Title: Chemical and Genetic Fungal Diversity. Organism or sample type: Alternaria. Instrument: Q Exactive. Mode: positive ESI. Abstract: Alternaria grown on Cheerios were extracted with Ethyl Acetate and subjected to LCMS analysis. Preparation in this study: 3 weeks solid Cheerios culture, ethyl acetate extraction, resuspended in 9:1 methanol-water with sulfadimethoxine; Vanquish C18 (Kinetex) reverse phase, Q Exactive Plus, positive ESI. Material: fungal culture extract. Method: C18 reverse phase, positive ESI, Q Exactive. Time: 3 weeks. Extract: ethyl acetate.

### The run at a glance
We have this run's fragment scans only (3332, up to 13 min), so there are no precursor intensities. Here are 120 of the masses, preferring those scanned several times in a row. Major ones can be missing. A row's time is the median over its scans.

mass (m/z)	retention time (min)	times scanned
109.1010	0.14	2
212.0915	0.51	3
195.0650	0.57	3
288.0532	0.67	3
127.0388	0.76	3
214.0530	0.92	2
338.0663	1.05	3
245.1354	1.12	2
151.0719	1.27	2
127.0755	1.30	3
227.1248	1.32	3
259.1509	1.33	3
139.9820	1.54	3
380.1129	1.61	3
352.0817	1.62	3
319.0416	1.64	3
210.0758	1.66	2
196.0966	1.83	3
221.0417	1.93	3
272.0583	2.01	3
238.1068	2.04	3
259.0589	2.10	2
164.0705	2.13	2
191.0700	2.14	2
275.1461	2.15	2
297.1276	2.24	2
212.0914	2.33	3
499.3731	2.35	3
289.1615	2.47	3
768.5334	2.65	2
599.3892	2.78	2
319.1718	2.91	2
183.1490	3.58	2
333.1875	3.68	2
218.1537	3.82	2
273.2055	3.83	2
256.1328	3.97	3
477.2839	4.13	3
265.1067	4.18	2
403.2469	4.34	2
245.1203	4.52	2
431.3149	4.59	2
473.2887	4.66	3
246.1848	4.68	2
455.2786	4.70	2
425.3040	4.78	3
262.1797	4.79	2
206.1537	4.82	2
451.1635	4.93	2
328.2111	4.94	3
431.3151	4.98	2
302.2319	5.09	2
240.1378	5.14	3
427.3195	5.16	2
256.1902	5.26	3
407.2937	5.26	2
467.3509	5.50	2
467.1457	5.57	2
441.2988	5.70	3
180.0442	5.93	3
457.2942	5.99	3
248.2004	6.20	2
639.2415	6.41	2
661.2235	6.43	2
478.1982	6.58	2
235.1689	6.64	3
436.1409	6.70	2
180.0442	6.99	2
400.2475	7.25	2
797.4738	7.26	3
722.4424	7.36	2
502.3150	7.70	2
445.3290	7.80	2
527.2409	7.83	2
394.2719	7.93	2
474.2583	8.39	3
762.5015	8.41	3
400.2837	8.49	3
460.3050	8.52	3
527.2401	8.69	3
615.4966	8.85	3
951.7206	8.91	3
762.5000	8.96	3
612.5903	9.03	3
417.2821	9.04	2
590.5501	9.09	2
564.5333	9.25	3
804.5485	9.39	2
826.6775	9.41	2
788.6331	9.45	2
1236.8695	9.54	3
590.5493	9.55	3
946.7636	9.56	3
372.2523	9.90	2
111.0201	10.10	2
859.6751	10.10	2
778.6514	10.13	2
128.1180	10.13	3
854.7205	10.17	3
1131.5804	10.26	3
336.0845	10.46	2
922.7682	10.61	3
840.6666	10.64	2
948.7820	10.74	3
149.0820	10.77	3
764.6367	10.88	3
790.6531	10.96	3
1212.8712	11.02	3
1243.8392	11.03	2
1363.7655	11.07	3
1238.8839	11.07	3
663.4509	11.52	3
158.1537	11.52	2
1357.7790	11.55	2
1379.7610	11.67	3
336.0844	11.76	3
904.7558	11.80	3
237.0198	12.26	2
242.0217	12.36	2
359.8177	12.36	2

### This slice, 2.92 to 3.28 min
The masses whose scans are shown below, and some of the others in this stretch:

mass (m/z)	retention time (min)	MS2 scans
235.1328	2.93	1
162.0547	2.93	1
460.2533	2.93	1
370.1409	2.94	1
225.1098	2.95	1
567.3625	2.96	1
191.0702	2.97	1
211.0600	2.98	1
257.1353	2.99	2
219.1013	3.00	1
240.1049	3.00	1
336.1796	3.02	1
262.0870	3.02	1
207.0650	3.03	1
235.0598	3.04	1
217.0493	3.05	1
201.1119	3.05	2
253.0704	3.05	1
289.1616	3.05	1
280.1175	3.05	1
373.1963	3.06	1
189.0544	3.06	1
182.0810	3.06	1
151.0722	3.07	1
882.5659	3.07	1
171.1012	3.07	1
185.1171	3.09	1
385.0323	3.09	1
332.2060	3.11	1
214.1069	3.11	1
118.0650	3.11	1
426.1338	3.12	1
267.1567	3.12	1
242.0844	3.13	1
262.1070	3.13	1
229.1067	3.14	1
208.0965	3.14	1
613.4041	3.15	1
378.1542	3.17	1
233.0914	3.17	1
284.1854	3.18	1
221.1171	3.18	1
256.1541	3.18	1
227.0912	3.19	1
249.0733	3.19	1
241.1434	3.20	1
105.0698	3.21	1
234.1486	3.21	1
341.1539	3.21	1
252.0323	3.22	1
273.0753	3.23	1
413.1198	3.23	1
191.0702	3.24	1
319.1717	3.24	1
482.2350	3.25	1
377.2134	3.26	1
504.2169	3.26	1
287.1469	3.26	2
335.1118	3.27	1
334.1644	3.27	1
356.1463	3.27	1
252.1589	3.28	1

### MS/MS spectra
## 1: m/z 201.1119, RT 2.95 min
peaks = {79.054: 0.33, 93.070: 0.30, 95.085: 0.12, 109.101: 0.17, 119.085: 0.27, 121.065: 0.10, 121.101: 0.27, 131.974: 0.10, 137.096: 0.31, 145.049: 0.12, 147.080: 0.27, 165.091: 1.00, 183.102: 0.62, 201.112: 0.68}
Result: The ion is C10H17O4+.
Peak assignments:
79.054 = C6H7+
93.070 = C7H9+
95.085 = C7H11+
109.101 = C8H13+ loss of C2H4O4
119.085 = C9H11+
121.065 = C8H9O+
121.101 = C9H13+ loss of CH4O4
137.096 = C9H13O+ loss of CH2O2 + H2O
145.049 = C6H9O4+ loss of C4H8
147.080 = C10H11O+ loss of 3 H2O
165.091 = C10H13O2+ loss of 2 H2O
183.102 = C10H15O3+ loss of H2O
201.112 = C10H17O4+ (precursor)

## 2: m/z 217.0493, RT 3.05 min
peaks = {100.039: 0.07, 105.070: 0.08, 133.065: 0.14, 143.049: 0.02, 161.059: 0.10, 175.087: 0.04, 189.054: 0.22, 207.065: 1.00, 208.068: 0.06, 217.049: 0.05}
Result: The ion is C12H9O4+. Some main peaks are unassigned, so the spectrum may be mixed.

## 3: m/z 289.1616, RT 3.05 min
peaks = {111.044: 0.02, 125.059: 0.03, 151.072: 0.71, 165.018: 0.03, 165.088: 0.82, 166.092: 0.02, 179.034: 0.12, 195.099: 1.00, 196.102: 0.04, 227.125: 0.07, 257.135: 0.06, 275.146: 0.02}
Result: [M+H]+ of C10H20N6O4; best candidate, uncertain: COCN(CO)c1nc(N)nc(N(COC)COC)n1. Likely class: Organooxygen compounds.
Peak assignments:
195.099 = C7H11N6O+
227.125 = C8H15N6O2+ loss of C2H6O2
257.135 = C9H17N6O3+ loss of CH4O
Possible structures for C10H20N6O4 [M+H]+ (probability):
COCN(CO)c1nc(N)nc(N(COC)COC)n1: 50%
COCNc1nc(NCOC)nc(N(CO)COC)n1: 13%
other: 37%

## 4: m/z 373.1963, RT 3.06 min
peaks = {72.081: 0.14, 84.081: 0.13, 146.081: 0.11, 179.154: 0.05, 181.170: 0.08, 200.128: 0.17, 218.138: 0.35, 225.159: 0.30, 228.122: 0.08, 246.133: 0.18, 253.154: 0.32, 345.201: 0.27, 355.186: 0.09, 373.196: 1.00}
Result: Ion C17H29N2O7+, likely [M+H]+ of C17H28N2O7; structure open.
Peak assignments:
72.081 = C4H10N+
84.081 = C5H10N+
146.081 = C6H12NO3+
179.154 = C11H19N2+
181.170 = C11H21N2+
200.128 = C10H18NO3+
218.138 = C10H20NO4+
225.159 = C12H21N2O2+
228.122 = C11H18NO4+
246.133 = C11H20NO5+
253.154 = C13H21N2O3+
345.201 = C16H29N2O6+ loss of CO
355.186 = C17H27N2O6+ loss of H2O
373.196 = C17H29N2O7+ (precursor)

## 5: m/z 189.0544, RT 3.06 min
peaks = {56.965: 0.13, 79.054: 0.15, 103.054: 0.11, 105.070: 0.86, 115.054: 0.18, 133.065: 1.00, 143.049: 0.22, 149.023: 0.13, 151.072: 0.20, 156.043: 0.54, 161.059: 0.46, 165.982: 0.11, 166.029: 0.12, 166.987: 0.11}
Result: The ion is C11H9O3+.
Peak assignments:
103.054 = C8H7+ loss of C3H2O3
105.070 = C8H9+ loss of C3O3
115.054 = C9H7+ loss of C2H2O3
133.065 = C9H9O+ loss of C2O2
143.049 = C10H7O+ loss of CH2O2
149.023 = C8H5O3+ loss of C3H4
161.059 = C10H9O2+ loss of CO

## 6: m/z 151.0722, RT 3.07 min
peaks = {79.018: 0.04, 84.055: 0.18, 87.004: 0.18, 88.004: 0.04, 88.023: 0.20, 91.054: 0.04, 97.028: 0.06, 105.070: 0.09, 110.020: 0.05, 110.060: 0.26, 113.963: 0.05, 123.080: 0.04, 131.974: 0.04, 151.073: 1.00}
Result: By mass alone: 110.060 C6H8NO+, 84.055 C3H6N3+, 79.018 C5H3O+.

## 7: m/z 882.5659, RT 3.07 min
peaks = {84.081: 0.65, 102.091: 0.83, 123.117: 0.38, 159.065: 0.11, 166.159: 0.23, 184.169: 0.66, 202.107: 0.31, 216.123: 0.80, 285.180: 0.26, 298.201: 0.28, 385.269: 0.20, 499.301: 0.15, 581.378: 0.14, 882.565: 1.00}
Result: By mass alone: 166.159 C11H20N+, 159.065 C7H11O4+, 123.117 C9H15+, 102.091 C5H12NO+, 84.081 C5H10N+.

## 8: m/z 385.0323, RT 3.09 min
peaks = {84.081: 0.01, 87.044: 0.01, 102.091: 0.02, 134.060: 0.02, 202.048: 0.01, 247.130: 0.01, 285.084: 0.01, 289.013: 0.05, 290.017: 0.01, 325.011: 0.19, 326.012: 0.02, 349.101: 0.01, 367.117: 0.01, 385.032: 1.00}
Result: Ion formula probably C14H16Cl2N2NaO5+. This ion alone may not settle the call.
Peak assignments:
102.091 = C5H12NO+
134.060 = C8H8NO+
285.084 = C13H14N2NaO4+ loss of CH2Cl2O
289.013 = C11H11Cl2N2O3+ loss of C3H5NaO2
325.011 = C12H12Cl2N2NaO3+ loss of C2H4O2
385.032 = C14H16Cl2N2NaO5+ (precursor)

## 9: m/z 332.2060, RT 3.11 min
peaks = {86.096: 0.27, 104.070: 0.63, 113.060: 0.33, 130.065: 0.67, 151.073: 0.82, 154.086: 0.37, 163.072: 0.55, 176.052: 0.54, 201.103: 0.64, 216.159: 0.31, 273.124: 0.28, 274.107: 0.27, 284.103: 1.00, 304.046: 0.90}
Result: Ion formula probably C16H30NO6+. A better scan would help confirm this. Some main peaks are unassigned, so the spectrum may be mixed.

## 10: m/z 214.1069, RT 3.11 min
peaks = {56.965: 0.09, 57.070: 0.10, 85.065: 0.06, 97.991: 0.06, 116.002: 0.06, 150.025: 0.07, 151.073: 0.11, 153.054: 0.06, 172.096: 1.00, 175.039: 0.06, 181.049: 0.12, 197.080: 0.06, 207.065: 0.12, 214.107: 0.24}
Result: Ion C10H16NO4+, likely [M+H]+ of C10H15NO4; structure open. A better scan would help confirm this.
Peak assignments:
57.070 = C4H9+
85.065 = C5H9O+
153.054 = C8H9O3+ loss of C2H7NO
172.096 = C8H14NO3+ loss of C2H2O
197.080 = C10H13O4+ loss of NH3
214.107 = C10H16NO4+ (precursor)

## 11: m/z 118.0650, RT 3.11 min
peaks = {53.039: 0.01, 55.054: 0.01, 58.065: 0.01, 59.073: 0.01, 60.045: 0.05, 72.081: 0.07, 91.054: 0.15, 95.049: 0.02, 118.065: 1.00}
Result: Ion formula probably C8H8N+. Likely class: Benzene and substituted derivatives.
Peak assignments:
53.039 = C4H5+ loss of C4H3N
91.054 = C7H7+ loss of HCN
118.065 = C8H8N+ (precursor)

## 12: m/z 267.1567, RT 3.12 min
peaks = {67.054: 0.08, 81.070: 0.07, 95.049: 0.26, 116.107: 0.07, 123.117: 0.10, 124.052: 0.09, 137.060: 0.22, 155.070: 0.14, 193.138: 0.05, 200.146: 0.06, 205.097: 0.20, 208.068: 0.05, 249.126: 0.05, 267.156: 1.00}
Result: Ion C13H24NaO4+, likely [M+Na]+ of C13H24O4; structure open. This ion alone may not settle the call.
Peak assignments:
67.054 = C5H7+
81.070 = C6H9+
95.049 = C6H7O+
123.117 = C9H15+
124.052 = C7H8O2+•
137.060 = C8H9O2+
155.070 = C8H11O3+
267.156 = C13H24NaO4+ (precursor)

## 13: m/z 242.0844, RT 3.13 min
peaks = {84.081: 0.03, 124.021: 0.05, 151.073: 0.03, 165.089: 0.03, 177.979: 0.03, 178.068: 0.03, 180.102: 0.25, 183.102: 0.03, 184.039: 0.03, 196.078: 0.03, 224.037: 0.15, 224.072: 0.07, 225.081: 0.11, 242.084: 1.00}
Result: Precursor loses CH2O2 to 196.078, CH2O2 + H2O to 178.068. By mass alone: 84.081 C5H10N+.

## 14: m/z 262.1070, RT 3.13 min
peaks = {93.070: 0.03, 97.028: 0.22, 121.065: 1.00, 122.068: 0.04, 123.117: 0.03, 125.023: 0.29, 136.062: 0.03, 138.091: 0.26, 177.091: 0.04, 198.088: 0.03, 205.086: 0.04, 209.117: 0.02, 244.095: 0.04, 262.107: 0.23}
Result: Ion C14H16NO4+, likely [M+H]+ of C14H15NO4; structure open. Likely class: Phenols.
Peak assignments:
97.028 = C5H5O2+
121.065 = C8H9O+
125.023 = C6H5O3+
138.091 = C8H12NO+
177.091 = C11H13O2+ loss of C3H3NO2
205.086 = C12H13O3+ loss of C2H3NO
262.107 = C14H16NO4+ (precursor)
Possible structures for C14H15NO4 [M+H]+ (probability):
O=C(O)C=CC=CC(=O)NCCc1ccc(O)cc1 (in silico): 11%
other: 89%

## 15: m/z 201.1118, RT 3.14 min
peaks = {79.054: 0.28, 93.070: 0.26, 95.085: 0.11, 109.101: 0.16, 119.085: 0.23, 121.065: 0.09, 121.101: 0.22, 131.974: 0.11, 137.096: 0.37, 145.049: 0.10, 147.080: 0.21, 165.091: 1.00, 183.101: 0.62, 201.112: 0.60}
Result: The ion is C10H17O4+.
Peak assignments:
79.054 = C6H7+
93.070 = C7H9+
95.085 = C7H11+
109.101 = C8H13+ loss of C2H4O4
119.085 = C9H11+
121.065 = C8H9O+
121.101 = C9H13+ loss of CH4O4
137.096 = C9H13O+ loss of CH2O2 + H2O
145.049 = C6H9O4+ loss of C4H8
147.080 = C10H11O+ loss of 3 H2O
165.091 = C10H13O2+ loss of 2 H2O
183.101 = C10H15O3+ loss of H2O
201.112 = C10H17O4+ (precursor)

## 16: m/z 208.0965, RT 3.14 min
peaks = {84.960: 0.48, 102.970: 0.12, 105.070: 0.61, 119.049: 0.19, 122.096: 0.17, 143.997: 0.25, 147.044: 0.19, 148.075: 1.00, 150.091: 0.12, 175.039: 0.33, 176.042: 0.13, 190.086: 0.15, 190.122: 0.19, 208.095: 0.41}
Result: Ion C11H14NO3+, likely [M+H]+ of C11H13NO3; structure open.
Peak assignments:
105.070 = C8H9+
119.049 = C8H7O+ loss of C3H7NO2
122.096 = C8H12N+ loss of C3H2O3
147.044 = C9H7O2+ loss of C2H7NO
148.075 = C9H10NO+ loss of C2H4O2
150.091 = C9H12NO+ loss of C2H2O2
190.086 = C11H12NO2+ loss of H2O
208.095 = C11H14NO3+ (precursor)

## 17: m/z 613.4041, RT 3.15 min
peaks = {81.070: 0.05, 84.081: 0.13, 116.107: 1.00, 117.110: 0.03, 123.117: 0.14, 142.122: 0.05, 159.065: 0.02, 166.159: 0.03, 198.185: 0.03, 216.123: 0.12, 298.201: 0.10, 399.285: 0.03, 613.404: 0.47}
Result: Ion C32H57N2O9+, likely [M+H]+ of C32H56N2O9; structure open.
Peak assignments:
81.070 = C6H9+
84.081 = C5H10N+
116.107 = C6H14NO+
123.117 = C9H15+
142.122 = C8H16NO+
216.123 = C10H18NO4+
298.201 = C16H28NO4+
613.404 = C32H57N2O9+ (precursor)

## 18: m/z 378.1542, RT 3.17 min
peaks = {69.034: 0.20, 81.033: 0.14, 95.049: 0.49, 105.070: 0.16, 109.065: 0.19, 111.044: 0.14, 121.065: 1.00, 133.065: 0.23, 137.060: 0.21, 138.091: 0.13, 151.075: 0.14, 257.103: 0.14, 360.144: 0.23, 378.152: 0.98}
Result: Ion formula probably C19H24NO7+.
Peak assignments:
69.034 = C4H5O+
81.033 = C5H5O+
95.049 = C6H7O+
105.070 = C8H9+
109.065 = C7H9O+
111.044 = C6H7O2+
121.065 = C8H9O+
133.065 = C9H9O+
137.060 = C8H9O2+
138.091 = C8H12NO+
151.075 = C9H11O2+
360.144 = C19H22NO6+ loss of H2O
378.152 = C19H24NO7+ (precursor)

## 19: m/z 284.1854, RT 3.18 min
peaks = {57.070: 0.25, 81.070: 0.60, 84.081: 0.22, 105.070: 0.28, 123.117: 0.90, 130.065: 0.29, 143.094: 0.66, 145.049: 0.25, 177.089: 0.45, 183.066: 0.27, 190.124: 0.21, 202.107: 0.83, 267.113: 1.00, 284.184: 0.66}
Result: Ion formula probably C15H26NO4+. A better scan would help confirm this.
Peak assignments:
57.070 = C4H9+
81.070 = C6H9+
84.081 = C5H10N+
105.070 = C8H9+
123.117 = C9H15+
130.065 = C9H8N+
145.049 = C6H9O4+
183.066 = C9H11O4+
202.107 = C9H16NO4+ loss of C6H10
284.184 = C15H26NO4+ (precursor)

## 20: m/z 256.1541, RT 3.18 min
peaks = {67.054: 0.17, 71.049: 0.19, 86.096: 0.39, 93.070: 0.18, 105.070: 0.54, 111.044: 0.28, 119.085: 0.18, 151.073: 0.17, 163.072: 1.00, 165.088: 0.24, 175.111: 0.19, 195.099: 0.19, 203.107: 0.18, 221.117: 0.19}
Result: Ion formula probably C13H22NO4+.
Peak assignments:
67.054 = C5H7+
71.049 = C4H7O+
86.096 = C5H12N+
93.070 = C7H9+
105.070 = C8H9+
111.044 = C6H7O2+
119.085 = C9H11+
175.111 = C12H15O+
203.107 = C13H15O2+ loss of 2 H2O + NH3
221.117 = C13H17O3+ loss of H2O + NH3

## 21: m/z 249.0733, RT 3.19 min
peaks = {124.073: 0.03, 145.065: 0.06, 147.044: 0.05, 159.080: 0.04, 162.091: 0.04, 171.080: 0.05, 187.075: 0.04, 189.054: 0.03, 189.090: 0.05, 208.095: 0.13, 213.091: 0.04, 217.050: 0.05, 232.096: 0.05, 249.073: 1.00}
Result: The ion is C11H14NaO5+. This ion alone may not settle the call.

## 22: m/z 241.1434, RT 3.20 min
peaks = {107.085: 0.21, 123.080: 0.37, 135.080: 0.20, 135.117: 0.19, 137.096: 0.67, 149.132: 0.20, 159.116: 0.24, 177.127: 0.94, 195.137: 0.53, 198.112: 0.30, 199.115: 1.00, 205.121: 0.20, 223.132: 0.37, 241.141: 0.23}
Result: Ion C13H21O4+, likely [M+H]+ of C13H20O4; structure open.
Peak assignments:
107.085 = C8H11+
123.080 = C8H11O+
135.080 = C9H11O+
135.117 = C10H15+
137.096 = C9H13O+
149.132 = C11H17+ loss of C2H4O4
159.116 = C12H15+
177.127 = C12H17O+ loss of CH2O2 + H2O
195.137 = C12H19O2+ loss of CH2O2
205.121 = C13H17O2+ loss of 2 H2O
223.132 = C13H19O3+ loss of H2O
241.141 = C13H21O4+ (precursor)

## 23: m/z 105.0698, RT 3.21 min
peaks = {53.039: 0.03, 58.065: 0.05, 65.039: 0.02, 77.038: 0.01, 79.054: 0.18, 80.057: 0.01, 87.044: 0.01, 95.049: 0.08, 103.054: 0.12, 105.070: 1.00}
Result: The ion is C8H9+.

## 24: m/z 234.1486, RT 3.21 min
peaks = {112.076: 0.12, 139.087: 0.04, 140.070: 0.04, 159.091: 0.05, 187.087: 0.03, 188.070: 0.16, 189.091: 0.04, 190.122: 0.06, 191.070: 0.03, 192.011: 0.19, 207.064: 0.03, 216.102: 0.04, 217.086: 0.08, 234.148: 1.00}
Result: Ion formula probably C14H20NO2+.

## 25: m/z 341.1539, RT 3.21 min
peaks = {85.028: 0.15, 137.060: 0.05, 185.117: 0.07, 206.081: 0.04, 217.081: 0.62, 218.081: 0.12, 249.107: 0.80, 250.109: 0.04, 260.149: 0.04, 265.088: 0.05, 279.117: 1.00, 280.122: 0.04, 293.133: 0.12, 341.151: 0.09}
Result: Ion C11H22N6NaO5+, likely [M+Na]+ of C11H22N6O5; structure open.
Peak assignments:
85.028 = C4H5O2+
249.107 = C8H14N6NaO2+ loss of C3H8O3
279.117 = C9H16N6NaO3+ loss of C2H6O2
293.133 = C10H18N6NaO3+ loss of CH4O2
341.151 = C11H22N6NaO5+ (precursor)
Possible structures for C11H22N6O5 [M+Na]+ (probability):
COCNc1nc(N(CO)COC)nc(N(CO)COC)n1: 20%
COCN(CO)c1nc(NCO)nc(N(COC)COC)n1: 17%
other: 63%

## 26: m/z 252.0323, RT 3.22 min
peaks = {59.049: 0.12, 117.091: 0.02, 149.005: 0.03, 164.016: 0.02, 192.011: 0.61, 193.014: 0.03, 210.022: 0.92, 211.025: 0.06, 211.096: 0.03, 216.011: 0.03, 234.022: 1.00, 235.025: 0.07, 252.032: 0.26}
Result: Ion C11H10NO4S+, likely [M+H]+ of C11H9NO4S; structure open.
Peak assignments:
192.011 = C9H6NO2S+ loss of C2H4O2
210.022 = C9H8NO3S+ loss of C2H2O
234.022 = C11H8NO3S+ loss of H2O
252.032 = C11H10NO4S+ (precursor)

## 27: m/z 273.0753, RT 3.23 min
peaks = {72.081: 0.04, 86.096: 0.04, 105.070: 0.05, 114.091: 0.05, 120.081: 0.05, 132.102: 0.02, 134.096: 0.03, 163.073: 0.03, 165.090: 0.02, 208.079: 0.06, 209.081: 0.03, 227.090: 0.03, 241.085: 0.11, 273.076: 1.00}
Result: By mass alone: 132.102 C6H14NO2+, 120.081 C8H10N+, 114.091 C6H12NO+, 105.070 C8H9+, 86.096 C5H12N+, 72.081 C4H10N+.

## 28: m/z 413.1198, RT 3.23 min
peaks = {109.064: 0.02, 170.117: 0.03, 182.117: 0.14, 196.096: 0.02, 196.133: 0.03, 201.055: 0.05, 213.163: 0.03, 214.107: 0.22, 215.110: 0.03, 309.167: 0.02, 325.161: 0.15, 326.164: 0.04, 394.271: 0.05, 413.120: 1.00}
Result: Ion formula probably C20H22NaO8+. This ion alone may not settle the call.

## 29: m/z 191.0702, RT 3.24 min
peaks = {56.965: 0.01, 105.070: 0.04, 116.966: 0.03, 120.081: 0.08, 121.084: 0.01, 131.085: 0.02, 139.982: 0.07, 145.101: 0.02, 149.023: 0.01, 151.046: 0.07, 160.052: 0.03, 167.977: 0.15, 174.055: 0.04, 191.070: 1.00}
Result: Precursor loses C3H2O3 to 105.070. By mass alone: 131.085 C10H11+, 105.070 C8H9+.

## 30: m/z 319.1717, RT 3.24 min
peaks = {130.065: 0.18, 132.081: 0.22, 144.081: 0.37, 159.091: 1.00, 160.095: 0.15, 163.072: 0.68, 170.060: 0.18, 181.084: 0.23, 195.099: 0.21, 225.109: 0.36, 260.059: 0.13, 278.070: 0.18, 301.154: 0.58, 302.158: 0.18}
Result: Appears at about the same time as scan 25, and the two masses fit one molecule, C11H22N6O5, as [M+Na]+ there and [M+H]+ here. Tentatively COCN(CO)c1nc(NCO)nc(N(COC)COC)n1 or a related isomer (C11H22N6O5, [M+H]+). A better scan would help confirm this.
Peak assignments:
163.072 = C6H7N6+
181.084 = C8H11N3O2+•
225.109 = C8H13N6O2+
Possible structures for C11H22N6O5 [M+H]+ (probability):
COCN(CO)c1nc(NCO)nc(N(COC)COC)n1: 21%
COCNc1nc(N(CO)COC)nc(N(CO)COC)n1: 17%
other: 62%

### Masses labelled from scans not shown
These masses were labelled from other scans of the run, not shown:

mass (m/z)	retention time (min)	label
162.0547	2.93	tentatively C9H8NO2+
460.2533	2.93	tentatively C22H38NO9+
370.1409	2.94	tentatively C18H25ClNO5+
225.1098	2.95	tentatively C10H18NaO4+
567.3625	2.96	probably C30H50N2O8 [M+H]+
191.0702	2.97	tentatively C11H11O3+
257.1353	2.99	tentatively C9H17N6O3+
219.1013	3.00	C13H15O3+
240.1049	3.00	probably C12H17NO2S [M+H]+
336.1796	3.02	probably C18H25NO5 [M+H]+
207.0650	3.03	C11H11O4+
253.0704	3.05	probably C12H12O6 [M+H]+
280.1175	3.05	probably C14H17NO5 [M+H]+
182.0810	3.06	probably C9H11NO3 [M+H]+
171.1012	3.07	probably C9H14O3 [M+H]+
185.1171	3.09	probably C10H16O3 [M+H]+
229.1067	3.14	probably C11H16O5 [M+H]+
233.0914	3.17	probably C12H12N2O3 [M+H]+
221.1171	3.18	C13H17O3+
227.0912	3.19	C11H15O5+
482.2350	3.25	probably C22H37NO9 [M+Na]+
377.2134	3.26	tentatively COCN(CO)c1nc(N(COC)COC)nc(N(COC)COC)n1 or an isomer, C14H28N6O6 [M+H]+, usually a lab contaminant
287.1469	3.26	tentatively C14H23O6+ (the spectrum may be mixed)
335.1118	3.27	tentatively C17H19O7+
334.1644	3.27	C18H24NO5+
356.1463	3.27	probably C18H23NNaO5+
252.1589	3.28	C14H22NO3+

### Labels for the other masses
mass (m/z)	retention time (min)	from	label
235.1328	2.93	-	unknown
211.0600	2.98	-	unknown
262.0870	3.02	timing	probably [M+Na]+ of the molecule that gives 240.1049 (C12H17NO2S)
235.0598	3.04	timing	probably [M+H-H2O]+ of the molecule that gives 253.0704 (C12H12O6)
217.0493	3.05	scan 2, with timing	probably [M+H-2H2O]+ of the molecule that gives 253.0704 (C12H12O6)
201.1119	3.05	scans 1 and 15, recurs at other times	C10H17O4+ (perhaps background, or a peak's tail)
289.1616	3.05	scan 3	tentatively COCN(CO)c1nc(N)nc(N(COC)COC)n1, C10H20N6O4 [M+H]+, usually a lab contaminant
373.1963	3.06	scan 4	probably C17H28N2O7 [M+H]+
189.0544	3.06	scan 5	C11H9O3+
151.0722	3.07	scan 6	unknown
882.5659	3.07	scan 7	unknown
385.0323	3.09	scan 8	tentatively C14H16Cl2N2NaO5+
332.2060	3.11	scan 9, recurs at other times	tentatively C16H30NO6+ (the spectrum may be mixed) (perhaps background, or a peak's tail)
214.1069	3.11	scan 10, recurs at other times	probably C10H15NO4 [M+H]+ (perhaps background, or a peak's tail)
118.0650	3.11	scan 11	tentatively C8H8N+
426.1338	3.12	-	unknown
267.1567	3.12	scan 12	probably C13H24O4 [M+Na]+
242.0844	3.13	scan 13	unknown
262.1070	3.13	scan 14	probably C14H15NO4 [M+H]+
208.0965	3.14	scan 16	probably C11H13NO3 [M+H]+
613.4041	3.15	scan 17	probably C32H56N2O9 [M+H]+
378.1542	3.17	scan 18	tentatively C19H24NO7+
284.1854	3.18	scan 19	tentatively C15H26NO4+
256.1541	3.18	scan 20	tentatively C13H22NO4+
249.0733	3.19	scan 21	probably C11H14NaO5+
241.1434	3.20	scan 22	probably C13H20O4 [M+H]+
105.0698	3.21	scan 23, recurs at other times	probably C8H9+ (perhaps background, or a peak's tail)
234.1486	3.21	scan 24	tentatively C14H20NO2+
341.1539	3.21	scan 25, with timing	probably [M+Na]+ of the molecule that gives 319.1717 (tentatively COCN(CO)c1nc(NCO)nc(N(COC)COC)n1 or an isomer), usually a lab contaminant
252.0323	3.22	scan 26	probably C11H9NO4S [M+H]+
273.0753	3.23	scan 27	unknown
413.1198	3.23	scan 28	tentatively C20H22NaO8+
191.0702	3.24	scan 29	unknown
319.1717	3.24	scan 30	tentatively COCN(CO)c1nc(NCO)nc(N(COC)COC)n1 or an isomer, C11H22N6O5 [M+H]+, usually a lab contaminant
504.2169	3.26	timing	probably [M+2Na-H]+ of the molecule that gives 482.2350 (C22H37NO9)

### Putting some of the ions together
- At 3.00 min, 2 masses probably come from one molecule, C12H17NO2S: 240.1049 [M+H]+ and 262.0870 [M+Na]+.
- At 3.05 min, 3 masses probably come from one molecule, C12H12O6: 253.0704 [M+H]+, 235.0598 [M+H-H2O]+ and 217.0493 [M+H-2H2O]+.
- At 3.24 min, 2 masses probably come from one molecule, tentatively COCN(CO)c1nc(NCO)nc(N(COC)COC)n1 or an isomer (C11H22N6O5), usually a lab contaminant: 319.1717 [M+H]+ and 341.1539 [M+Na]+.
- At 3.25 min, 2 masses probably come from one molecule, C22H37NO9: 482.2350 [M+Na]+ and 504.2169 [M+2Na-H]+.